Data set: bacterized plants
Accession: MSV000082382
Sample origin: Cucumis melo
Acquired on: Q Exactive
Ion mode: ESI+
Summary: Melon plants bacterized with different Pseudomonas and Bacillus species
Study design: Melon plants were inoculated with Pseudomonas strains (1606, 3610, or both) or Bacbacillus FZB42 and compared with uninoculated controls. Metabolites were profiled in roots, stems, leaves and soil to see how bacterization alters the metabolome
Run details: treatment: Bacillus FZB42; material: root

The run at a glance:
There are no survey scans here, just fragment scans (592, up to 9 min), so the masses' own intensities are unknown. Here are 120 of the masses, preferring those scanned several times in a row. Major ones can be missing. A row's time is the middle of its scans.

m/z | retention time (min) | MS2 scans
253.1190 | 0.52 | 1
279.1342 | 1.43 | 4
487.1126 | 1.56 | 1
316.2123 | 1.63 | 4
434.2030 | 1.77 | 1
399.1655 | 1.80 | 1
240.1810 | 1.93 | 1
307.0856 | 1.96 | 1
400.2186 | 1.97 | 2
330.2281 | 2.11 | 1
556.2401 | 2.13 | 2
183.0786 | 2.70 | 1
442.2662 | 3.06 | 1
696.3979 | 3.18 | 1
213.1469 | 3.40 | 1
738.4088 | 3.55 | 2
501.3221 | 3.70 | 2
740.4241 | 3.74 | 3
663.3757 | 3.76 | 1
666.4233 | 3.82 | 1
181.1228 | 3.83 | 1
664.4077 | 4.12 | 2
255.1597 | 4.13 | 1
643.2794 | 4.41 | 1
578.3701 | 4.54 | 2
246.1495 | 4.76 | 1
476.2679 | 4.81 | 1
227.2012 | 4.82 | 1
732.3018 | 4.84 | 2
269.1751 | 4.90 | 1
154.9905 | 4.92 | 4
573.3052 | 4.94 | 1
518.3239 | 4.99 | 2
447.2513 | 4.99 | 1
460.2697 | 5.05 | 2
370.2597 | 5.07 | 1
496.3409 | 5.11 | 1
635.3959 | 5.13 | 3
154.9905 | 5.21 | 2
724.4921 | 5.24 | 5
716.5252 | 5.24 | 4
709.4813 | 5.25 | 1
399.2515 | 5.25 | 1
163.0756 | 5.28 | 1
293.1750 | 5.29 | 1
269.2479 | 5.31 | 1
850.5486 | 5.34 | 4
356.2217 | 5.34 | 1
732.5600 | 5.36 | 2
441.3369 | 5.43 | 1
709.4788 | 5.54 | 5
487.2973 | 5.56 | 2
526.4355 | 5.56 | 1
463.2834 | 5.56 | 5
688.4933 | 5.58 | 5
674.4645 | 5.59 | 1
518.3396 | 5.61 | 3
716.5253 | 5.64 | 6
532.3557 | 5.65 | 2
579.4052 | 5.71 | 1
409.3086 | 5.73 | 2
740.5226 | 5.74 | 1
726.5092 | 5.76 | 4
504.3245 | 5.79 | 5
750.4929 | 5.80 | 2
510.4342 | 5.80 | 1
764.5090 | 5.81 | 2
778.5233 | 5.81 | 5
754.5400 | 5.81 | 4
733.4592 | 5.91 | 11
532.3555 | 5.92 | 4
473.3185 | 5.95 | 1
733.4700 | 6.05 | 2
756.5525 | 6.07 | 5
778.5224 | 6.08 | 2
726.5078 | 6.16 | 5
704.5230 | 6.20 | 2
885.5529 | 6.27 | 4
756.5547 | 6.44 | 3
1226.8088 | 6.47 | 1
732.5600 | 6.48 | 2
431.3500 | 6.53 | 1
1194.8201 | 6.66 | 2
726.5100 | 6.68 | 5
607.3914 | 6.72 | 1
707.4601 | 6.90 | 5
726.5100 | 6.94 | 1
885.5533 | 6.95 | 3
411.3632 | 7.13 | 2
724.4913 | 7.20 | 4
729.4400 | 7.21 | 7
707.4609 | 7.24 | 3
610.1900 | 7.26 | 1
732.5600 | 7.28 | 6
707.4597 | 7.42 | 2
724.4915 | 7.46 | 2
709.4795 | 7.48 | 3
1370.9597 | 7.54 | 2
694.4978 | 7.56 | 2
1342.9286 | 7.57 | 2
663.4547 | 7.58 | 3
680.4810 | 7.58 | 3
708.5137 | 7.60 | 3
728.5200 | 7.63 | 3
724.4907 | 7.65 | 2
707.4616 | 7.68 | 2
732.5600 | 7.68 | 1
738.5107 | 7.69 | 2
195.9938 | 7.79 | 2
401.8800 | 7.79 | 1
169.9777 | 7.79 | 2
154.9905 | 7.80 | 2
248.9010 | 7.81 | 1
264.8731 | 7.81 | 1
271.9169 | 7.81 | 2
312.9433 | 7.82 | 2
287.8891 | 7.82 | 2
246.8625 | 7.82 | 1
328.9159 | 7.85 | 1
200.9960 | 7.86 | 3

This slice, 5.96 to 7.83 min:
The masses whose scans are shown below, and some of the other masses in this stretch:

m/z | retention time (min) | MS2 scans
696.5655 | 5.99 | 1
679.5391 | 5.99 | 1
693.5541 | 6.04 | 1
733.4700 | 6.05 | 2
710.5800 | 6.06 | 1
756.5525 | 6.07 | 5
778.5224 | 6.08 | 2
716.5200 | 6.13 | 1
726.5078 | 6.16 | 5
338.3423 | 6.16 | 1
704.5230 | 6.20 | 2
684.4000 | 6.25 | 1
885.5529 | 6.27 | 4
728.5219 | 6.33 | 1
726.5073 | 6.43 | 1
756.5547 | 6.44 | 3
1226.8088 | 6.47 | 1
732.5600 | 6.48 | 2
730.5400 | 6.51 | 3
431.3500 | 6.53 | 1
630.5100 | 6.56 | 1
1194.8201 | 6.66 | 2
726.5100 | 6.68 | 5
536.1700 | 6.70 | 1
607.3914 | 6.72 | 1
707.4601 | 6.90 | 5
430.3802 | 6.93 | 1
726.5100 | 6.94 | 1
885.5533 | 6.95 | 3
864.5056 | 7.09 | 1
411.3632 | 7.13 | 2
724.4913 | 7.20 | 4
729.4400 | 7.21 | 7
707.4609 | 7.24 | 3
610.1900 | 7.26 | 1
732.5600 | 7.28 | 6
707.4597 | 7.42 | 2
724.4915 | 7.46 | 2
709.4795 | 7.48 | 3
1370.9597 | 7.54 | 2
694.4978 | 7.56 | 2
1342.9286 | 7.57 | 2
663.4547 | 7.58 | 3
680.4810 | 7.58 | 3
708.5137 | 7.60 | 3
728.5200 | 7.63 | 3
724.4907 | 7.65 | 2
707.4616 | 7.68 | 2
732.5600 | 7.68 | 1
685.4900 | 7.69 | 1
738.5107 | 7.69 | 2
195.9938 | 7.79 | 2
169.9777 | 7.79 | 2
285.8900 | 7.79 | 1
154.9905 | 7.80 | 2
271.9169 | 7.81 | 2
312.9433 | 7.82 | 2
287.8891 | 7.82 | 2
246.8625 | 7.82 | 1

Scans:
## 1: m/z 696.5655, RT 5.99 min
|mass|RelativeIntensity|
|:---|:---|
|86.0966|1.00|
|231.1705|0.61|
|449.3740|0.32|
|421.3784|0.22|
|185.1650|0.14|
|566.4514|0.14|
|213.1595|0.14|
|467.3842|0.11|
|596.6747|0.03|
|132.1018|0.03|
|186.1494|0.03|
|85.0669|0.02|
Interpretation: Likely formula C38H70N4O6 ([M+NH4]+, ion C38H74N5O6+). (p = 0.91).
Peak assignments:
  566.4514 C32H60N3O5+
  467.3842 C27H51N2O4+
  449.3740 C27H49N2O3+
  421.3784 C26H49N2O2+
  231.1705 C11H23N2O3+
  213.1595 C11H21N2O2+
  185.1650 C10H21N2O+
  86.0966 C5H12N+

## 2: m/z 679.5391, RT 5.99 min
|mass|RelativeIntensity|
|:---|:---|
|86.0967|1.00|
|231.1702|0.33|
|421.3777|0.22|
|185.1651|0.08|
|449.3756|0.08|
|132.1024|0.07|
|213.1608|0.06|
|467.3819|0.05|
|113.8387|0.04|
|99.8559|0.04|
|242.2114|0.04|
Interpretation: Appears at about the same time as scan 1, and together they fit one molecule, C38H70N4O6, as [M+NH4]+ there and [M+H]+ here. That would make the ion C38H71N4O6+.
Peak assignments:
  467.3819 C22H51N4O6+
  449.3756 C27H49N2O3+
  231.1702 C11H23N2O3+
  213.1608 C11H21N2O2+
  185.1651 C10H21N2O+
  132.1024 C6H14NO2+
  86.0967 C5H12N+

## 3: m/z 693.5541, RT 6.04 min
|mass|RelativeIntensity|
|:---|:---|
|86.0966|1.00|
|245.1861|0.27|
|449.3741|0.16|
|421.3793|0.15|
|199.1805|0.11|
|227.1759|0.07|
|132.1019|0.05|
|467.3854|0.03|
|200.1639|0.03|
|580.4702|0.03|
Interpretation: Likely formula C39H72N4O6 ([M+H]+, ion C39H73N4O6+). (p = 0.94). Likely class: Peptidomimetics.
Peak assignments:
  449.3741 C27H49N2O3+
  421.3793 C26H49N2O2+
  245.1861 C12H25N2O3+
  227.1759 C12H23N2O2+
  199.1805 C11H23N2O+
  132.1019 C6H14NO2+
  86.0966 C5H12N+

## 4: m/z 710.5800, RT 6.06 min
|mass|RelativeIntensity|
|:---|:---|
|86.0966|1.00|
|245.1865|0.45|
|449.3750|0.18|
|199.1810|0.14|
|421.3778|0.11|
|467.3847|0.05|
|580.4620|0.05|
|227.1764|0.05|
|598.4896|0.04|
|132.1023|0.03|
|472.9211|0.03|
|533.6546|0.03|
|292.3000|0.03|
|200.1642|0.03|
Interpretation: Elutes with scan 3, and together they fit one molecule, C39H72N4O6, as [M+H]+ there and [M+NH4]+ here. The ion is then C39H76N5O6+.
Ranked candidates for C39H72N4O6 [M+NH4]+:
  CCCCCCCCCCCCC1CC(=O)NC(CC(C)C)C(=O)NC(CC(C)C)C(=O)NC(CC(C)C)C(=O)NC(CC(C)C)C(=O)O1 (in silico) (10%)
  not listed (90%)
Peak assignments:
  467.3847 C27H51N2O4+
  449.3750 C27H49N2O3+
  245.1865 C12H25N2O3+
  227.1764 C12H23N2O2+
  199.1810 C11H23N2O+
  86.0966 C5H12N+

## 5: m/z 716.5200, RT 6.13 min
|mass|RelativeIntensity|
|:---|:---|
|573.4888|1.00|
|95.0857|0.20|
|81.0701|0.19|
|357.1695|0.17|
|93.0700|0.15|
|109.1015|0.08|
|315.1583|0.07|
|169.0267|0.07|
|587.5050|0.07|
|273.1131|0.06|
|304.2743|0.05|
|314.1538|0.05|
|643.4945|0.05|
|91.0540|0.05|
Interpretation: Likely formula C39H71O8P ([M+NH4]+, ion C39H75NO8P+). (p = 0.91). Likely class: Glycerophospholipids.
Ranked candidates for C39H71O8P [M+NH4]+:
  CCC=CCC=CCC=CCCCCCCCC(=O)OC(COC(=O)CCCCCCCCCCCCCCC)COP(=O)(O)OCC (17%)
  CCC=CCC=CCC=CCCCCCC(=O)OC(COC(=O)CCCCCCCCCCCCCCCCC)COP(=O)(O)OCC (7%)
  CCC=CCC=CCC=CCCCCCCCCCC(=O)OC(COC(=O)CCCCCCCCCCCCC)COP(=O)(O)OCC (4%)
  not listed (72%)
Peak assignments:
  587.5050 C38H67O4+
  573.4888 C37H65O4+
  273.1131 C16H17O4+
  169.0267 C4H10O5P+
  109.1015 C8H13+
  95.0857 C7H11+
  93.0700 C7H9+
  91.0540 C7H7+
  81.0701 C6H9+

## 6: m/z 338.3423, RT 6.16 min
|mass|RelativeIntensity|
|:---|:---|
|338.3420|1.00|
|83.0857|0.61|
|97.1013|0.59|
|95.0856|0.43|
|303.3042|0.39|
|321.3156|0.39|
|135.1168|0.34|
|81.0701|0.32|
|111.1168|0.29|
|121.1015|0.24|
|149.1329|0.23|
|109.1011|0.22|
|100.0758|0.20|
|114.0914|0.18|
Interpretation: Likely formula C22H43NO ([M+H]+, ion C22H44NO+). (p = 0.98). Likely class: Fatty Acyls.
Peak assignments:
  338.3420 precursor
  321.3156 C22H41O+ loss of NH3
  303.3042 C22H39+ loss of H2O + NH3
  149.1329 C11H17+
  135.1168 C10H15+
  121.1015 C9H13+
  114.0914 C6H12NO+
  111.1168 C8H15+
  109.1011 C8H13+
  100.0758 C5H10NO+
  97.1013 C7H13+
  95.0856 C7H11+
  83.0857 C6H11+
  81.0701 C6H9+

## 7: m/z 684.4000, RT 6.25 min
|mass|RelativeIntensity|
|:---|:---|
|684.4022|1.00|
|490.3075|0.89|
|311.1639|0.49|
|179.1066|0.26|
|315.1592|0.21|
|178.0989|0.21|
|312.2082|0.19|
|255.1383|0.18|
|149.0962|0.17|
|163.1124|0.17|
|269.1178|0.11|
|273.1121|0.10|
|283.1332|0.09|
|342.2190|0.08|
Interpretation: By mass alone: 163.1124 C11H15O+.

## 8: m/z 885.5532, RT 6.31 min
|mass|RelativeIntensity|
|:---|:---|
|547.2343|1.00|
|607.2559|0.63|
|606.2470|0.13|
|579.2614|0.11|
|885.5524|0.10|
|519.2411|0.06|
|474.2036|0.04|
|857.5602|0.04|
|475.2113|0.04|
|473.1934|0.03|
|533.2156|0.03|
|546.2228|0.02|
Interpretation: Tentatively Pheophytin-b, C=Cc1c(C)c2cc3nc(c4c5[nH]c(cc6nc(cc1[nH]2)C(C=O)=C6CC)c(C)c5C(=O)C4C(=O)OC)C(CCC(=O)OCC=C(C)CCCC(C)CCCC(C)CCCC(C)C)C3C or a related isomer (C55H72N4O6, [M+H]+). (p = 0.67). Likely class: Tetrapyrroles and derivatives.
Peak assignments:
  885.5524 precursor
  607.2559 C35H35N4O6+
  606.2470 C35H34N4O6+•
  579.2614 C34H35N4O5+
  547.2343 C33H31N4O4+
  519.2411 C32H31N4O3+

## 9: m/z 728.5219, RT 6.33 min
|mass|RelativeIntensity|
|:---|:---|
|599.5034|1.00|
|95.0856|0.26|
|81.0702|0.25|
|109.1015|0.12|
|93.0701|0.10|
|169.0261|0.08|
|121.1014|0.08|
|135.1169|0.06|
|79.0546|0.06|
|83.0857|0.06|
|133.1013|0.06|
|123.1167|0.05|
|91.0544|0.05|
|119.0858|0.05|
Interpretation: [M+NH4]+ of C40H71O8P; probably CCCCCC=CCC=CCCCCCCCC(=O)OCC(COP(=O)(O)OC)OC(=O)CCCCCCCC=CCC=CCCCCC or a near isomer. (p = 0.74). Likely class: Glycerophospholipids.
Peak assignments:
  599.5034 C39H67O4+
  169.0261 C4H10O5P+
  135.1169 C10H15+
  133.1013 C10H13+
  123.1167 C9H15+
  121.1014 C9H13+
  119.0858 C9H11+
  109.1015 C8H13+
  95.0856 C7H11+
  93.0701 C7H9+
  91.0544 C7H7+
  83.0857 C6H11+
  81.0702 C6H9+
  79.0546 C6H7+

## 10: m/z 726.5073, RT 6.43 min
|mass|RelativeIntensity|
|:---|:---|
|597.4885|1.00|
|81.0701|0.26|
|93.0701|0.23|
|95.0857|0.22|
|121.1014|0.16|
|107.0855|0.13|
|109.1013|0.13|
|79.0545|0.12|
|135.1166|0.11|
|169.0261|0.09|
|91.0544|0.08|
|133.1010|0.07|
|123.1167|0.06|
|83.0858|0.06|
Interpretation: Tentatively CCC=CCC=CCC=CCCCCCCCC(=O)OC(COC(=O)CCCCCCCC=CCC=CCCCCC)COP(=O)(O)OC or a related isomer (C40H69O8P, [M+NH4]+). (p = 0.66). Likely class: Glycerophospholipids.
Peak assignments:
  169.0261 C4H10O5P+
  135.1166 C10H15+
  133.1010 C10H13+
  123.1167 C9H15+
  121.1014 C9H13+
  109.1013 C8H13+
  107.0855 C8H11+
  95.0857 C7H11+
  93.0701 C7H9+
  91.0544 C7H7+
  83.0858 C6H11+
  81.0701 C6H9+
  79.0545 C6H7+

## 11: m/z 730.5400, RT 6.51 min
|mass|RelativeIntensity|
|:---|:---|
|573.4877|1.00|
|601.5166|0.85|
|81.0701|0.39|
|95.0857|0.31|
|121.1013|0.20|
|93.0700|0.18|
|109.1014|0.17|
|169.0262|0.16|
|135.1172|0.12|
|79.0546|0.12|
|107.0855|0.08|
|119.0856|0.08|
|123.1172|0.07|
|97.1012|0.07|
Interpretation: Tentative composition C40H77NO8P+. (p = 0.55).
Peak assignments:
  601.5166 C39H69O4+
  573.4877 C37H65O4+
  169.0262 C4H10O5P+
  135.1172 C10H15+
  123.1172 C9H15+
  121.1013 C9H13+
  119.0856 C9H11+
  109.1014 C8H13+
  107.0855 C8H11+
  97.1012 C7H13+
  95.0857 C7H11+
  93.0700 C7H9+
  81.0701 C6H9+
  79.0546 C6H7+

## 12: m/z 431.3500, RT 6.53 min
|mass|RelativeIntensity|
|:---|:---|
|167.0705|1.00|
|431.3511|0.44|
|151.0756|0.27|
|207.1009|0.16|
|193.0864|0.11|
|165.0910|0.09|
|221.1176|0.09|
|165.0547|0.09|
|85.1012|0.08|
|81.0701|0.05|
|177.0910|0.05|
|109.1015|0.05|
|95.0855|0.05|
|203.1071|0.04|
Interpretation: Likely formula C28H46O3 ([M+H]+, ion C28H47O3+). (p = 0.74).
Ranked candidates for C28H46O3 [M+H]+:
  CC(=CCC1=C(O)C(C)=C(C)C(=O)C1=O)CCCC(C)CCCC(C)CCCC(C)C (25%)
  CC1=C(C)C2=C(CCC(C)(CCCC(C)CCCC(C)CCCC(C)C)O2)C(=O)C1=O (19%)
  2-hexadecyl-2,7,8-trimethyl-3,4-dihydrochromene-5,6-dione, CCCCCCCCCCCCCCCCC1(C)CCC2=C(O1)C(C)=C(C)C(=O)C2=O (3%)
  not listed (53%)
Peak assignments:
  431.3511 precursor
  221.1176 C13H17O3+
  207.1009 C12H15O3+
  203.1071 C13H15O2+
  193.0864 C11H13O3+
  177.0910 C11H13O2+
  167.0705 C9H11O3+
  165.0910 C10H13O2+
  165.0547 C9H9O3+
  151.0756 C9H11O2+
  109.1015 C8H13+
  95.0855 C7H11+
  85.1012 C6H13+
  81.0701 C6H9+

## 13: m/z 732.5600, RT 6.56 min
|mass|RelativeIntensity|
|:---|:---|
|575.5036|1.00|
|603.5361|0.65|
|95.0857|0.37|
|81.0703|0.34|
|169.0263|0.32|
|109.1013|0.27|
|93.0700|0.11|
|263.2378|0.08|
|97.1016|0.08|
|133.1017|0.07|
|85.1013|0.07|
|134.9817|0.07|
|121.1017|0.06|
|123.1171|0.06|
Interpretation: Likely formula C40H75O8P ([M+NH4]+, ion C40H79NO8P+). (p = 0.96). Likely class: Glycerophospholipids.
Peak assignments:
  603.5361 C39H71O4+
  575.5036 C37H67O4+
  263.2378 C18H31O+
  169.0263 C4H10O5P+
  133.1017 C10H13+
  123.1171 C9H15+
  121.1017 C9H13+
  109.1013 C8H13+
  97.1016 C7H13+
  95.0857 C7H11+
  93.0700 C7H9+
  85.1013 C6H13+
  81.0703 C6H9+

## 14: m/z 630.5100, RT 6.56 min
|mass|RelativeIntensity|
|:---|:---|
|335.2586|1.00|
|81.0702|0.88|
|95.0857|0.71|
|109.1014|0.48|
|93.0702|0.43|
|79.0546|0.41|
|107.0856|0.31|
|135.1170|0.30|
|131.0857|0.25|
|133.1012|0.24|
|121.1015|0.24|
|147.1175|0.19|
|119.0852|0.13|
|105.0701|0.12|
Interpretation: Tentative composition C39H68NO5+.
Peak assignments:
  335.2586 C21H35O3+
  147.1175 C11H15+
  135.1170 C10H15+
  133.1012 C10H13+
  131.0857 C10H11+
  121.1015 C9H13+
  119.0852 C9H11+
  109.1014 C8H13+
  107.0856 C8H11+
  105.0701 C8H9+
  95.0857 C7H11+
  93.0702 C7H9+
  81.0702 C6H9+
  79.0546 C6H7+

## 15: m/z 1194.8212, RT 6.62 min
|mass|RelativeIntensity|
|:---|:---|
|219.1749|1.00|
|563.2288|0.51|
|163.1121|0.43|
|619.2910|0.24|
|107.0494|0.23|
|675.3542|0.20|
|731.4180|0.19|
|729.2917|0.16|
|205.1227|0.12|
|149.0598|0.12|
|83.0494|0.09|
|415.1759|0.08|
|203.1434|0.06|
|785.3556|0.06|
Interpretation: [M+NH4]+ of C73H108O12, probably Antioxidant 1010, CC(C)(C)c1cc(CCC(=O)OCC(COC(=O)CCc2cc(C(C)(C)C)c(O)c(C(C)(C)C)c2)(COC(=O)CCc2cc(C(C)(C)C)c(O)c(C(C)(C)C)c2)COC(=O)CCc2cc(C(C)(C)C)c(O)c(C(C)(C)C)c2)cc(C(C)(C)C)c1O. (p = 0.85).
Ranked candidates for C73H108O12 [M+NH4]+:
  Antioxidant 1010, CC(C)(C)c1cc(CCC(=O)OCC(COC(=O)CCc2cc(C(C)(C)C)c(O)c(C(C)(C)C)c2)(COC(=O)CCc2cc(C(C)(C)C)c(O)c(C(C)(C)C)c2)COC(=O)CCc2cc(C(C)(C)C)c(O)c(C(C)(C)C)c2)cc(C(C)(C)C)c1O (85%)
  not listed (15%)
Peak assignments:
  785.3556 C45H53O12+
  731.4180 C44H59O9+
  729.2917 C41H45O12+
  675.3542 C40H51O9+
  415.1759 C23H27O7+
  219.1749 C15H23O+ (piece *Cc1cc(C(C)(C)C)c(O)c(C(C)(C)C)c1)
  205.1227 C13H17O2+
  203.1434 C14H19O+
  163.1121 C11H15O+
  149.0598 C9H9O2+
  107.0494 C7H7O+ hydroxybenzyl
  83.0494 C5H7O+

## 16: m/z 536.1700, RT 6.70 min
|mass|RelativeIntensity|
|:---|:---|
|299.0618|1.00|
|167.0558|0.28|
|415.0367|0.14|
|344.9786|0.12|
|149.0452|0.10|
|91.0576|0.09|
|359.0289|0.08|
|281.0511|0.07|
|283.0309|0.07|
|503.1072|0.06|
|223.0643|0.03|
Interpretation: Reads as siloxane background ion. (p = 0.95)

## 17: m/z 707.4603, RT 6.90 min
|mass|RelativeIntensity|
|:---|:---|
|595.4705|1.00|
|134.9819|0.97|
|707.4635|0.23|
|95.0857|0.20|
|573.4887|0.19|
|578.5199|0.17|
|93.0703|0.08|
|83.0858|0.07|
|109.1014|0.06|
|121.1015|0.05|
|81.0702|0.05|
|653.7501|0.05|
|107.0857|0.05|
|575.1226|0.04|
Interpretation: Likely formula C38H69O8P ([M+Na]+, ion C38H69NaO8P+). (p = 0.94). Likely class: Glycerophospholipids.
Peak assignments:
  707.4635 precursor
  134.9819 CH5NaO4P+
  121.1015 C9H13+
  109.1014 C8H13+
  107.0857 C8H11+
  95.0857 C7H11+
  93.0703 C7H9+
  83.0858 C6H11+
  81.0702 C6H9+

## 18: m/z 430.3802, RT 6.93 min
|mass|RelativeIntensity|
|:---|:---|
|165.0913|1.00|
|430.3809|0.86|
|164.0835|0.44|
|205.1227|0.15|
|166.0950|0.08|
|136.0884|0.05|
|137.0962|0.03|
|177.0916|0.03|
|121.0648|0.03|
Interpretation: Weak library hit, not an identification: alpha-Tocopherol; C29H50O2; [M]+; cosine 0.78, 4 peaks.

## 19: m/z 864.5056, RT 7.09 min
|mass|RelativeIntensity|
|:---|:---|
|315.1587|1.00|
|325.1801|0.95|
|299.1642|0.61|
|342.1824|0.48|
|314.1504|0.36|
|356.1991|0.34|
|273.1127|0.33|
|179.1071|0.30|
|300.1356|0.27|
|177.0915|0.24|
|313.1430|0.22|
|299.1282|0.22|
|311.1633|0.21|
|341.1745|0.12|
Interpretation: No confident match or formula.

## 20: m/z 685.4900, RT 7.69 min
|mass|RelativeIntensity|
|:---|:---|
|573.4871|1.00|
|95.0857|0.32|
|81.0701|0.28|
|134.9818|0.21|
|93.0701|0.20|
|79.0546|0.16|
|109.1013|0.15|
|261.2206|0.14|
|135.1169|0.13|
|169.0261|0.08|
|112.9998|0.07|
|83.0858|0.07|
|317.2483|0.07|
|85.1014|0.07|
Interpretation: Candidate ion formulas, none certain: C38H69O10+ 0.72. If right, neutral C38H68O10, [M+H]+. If C38H69O10+: peaks explained: 573.4871 C37H65O4+, 317.2483 C21H33O2+, 261.2206 C18H29O+, 135.1169 C10H15+, 109.1013 C8H13+, 95.0857 C7H11+, 93.0701 C7H9+, 85.1014 C6H13+, 83.0858 C6H11+, 81.0701 C6H9+, 79.0546 C6H7+.

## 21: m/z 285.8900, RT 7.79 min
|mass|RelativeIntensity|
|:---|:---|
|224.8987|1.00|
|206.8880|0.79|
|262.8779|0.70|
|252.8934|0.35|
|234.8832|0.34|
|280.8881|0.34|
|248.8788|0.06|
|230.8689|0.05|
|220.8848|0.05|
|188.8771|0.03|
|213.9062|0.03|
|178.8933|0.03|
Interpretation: Reads as inorganic or metal-containing ion. (p = 0.80)

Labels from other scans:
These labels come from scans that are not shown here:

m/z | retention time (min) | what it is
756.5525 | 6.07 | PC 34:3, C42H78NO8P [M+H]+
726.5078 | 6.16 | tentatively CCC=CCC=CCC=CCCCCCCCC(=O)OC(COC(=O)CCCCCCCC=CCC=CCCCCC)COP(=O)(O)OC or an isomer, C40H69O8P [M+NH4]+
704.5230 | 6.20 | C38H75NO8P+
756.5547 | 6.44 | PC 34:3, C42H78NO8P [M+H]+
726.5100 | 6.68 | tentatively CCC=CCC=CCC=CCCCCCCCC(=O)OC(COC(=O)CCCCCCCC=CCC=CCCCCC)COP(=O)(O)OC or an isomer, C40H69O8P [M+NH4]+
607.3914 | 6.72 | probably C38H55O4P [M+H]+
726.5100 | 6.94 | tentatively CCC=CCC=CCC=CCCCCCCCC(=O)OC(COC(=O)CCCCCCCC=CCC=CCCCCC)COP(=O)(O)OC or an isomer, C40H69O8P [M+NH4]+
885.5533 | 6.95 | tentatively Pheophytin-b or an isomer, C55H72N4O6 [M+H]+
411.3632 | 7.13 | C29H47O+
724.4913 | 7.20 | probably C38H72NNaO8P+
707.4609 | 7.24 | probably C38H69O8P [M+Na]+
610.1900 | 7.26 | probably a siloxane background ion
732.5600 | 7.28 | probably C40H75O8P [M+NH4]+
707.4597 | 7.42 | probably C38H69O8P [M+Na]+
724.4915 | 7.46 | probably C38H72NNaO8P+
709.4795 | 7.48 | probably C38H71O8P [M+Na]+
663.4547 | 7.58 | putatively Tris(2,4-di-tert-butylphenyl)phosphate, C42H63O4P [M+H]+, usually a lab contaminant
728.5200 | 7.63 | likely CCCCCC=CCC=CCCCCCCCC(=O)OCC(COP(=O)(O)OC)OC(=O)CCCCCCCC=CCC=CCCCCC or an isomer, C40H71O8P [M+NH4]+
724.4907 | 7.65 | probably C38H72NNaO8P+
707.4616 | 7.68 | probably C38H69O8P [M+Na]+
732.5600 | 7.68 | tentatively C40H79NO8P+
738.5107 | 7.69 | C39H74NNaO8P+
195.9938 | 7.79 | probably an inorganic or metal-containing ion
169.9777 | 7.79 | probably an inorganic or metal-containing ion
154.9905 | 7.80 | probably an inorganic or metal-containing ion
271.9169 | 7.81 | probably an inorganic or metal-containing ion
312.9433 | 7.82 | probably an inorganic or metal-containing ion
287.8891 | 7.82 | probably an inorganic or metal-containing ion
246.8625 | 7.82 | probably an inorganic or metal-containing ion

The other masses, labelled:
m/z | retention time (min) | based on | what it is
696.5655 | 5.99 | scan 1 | probably C38H70N4O6 [M+NH4]+
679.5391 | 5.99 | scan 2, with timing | probably [M+H]+ of the molecule that gives 696.5655 (C38H70N4O6)
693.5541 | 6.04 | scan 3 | probably C39H72N4O6 [M+H]+
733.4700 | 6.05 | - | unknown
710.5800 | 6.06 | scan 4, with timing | probably [M+NH4]+ of the molecule that gives 693.5541 (C39H72N4O6)
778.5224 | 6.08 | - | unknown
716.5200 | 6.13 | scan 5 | probably C39H71O8P [M+NH4]+
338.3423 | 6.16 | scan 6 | probably C22H43NO [M+H]+
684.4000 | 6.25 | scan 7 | unknown
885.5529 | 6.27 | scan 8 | tentatively Pheophytin-b or an isomer, C55H72N4O6 [M+H]+
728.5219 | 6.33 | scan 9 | likely CCCCCC=CCC=CCCCCCCCC(=O)OCC(COP(=O)(O)OC)OC(=O)CCCCCCCC=CCC=CCCCCC or an isomer, C40H71O8P [M+NH4]+
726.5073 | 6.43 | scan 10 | tentatively CCC=CCC=CCC=CCCCCCCCC(=O)OC(COC(=O)CCCCCCCC=CCC=CCCCCC)COP(=O)(O)OC or an isomer, C40H69O8P [M+NH4]+
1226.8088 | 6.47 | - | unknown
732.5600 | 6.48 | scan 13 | probably C40H75O8P [M+NH4]+
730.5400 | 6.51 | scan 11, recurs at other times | tentatively C40H77NO8P+ (perhaps background, or a peak's tail)
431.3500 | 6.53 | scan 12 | probably C28H46O3 [M+H]+
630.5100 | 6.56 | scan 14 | tentatively C39H68NO5+
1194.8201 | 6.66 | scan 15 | likely Antioxidant 1010, C73H108O12 [M+NH4]+, usually a lab contaminant
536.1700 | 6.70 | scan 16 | probably a siloxane background ion
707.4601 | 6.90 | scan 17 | probably C38H69O8P [M+Na]+
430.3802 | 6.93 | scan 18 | unknown
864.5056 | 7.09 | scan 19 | unknown
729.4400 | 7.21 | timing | probably [M+2Na-H]+ of the molecule that gives 707.4609 (C38H69O8P)
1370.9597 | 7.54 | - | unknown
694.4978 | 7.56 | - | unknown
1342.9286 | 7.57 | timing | probably [2M+NH4]+ of the molecule that gives 663.4547 (putatively Tris(2,4-di-tert-butylphenyl)phosphate), usually a lab contaminant
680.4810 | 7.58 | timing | probably [M+NH4]+ of the molecule that gives 663.4547 (putatively Tris(2,4-di-tert-butylphenyl)phosphate), usually a lab contaminant
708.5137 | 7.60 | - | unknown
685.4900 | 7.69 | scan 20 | unknown
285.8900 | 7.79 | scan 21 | probably an inorganic or metal-containing ion

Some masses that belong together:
- At 5.99 min, 2 masses probably come from one molecule, C38H70N4O6: 696.5655 [M+NH4]+ and 679.5391 [M+H]+.
- At 6.04 min, 2 masses probably come from one molecule, C39H72N4O6: 693.5541 [M+H]+ and 710.5800 [M+NH4]+.
- At 7.24 min, 2 masses probably come from one molecule, C38H69O8P: 707.4609 [M+Na]+ and 729.4400 [M+2Na-H]+.
- At 7.58 min, 3 masses probably come from one molecule, putatively Tris(2,4-di-tert-butylphenyl)phosphate (C42H63O4P), usually a lab contaminant: 663.4547 [M+H]+, 680.4810 [M+NH4]+ and 1342.9286 [2M+NH4]+.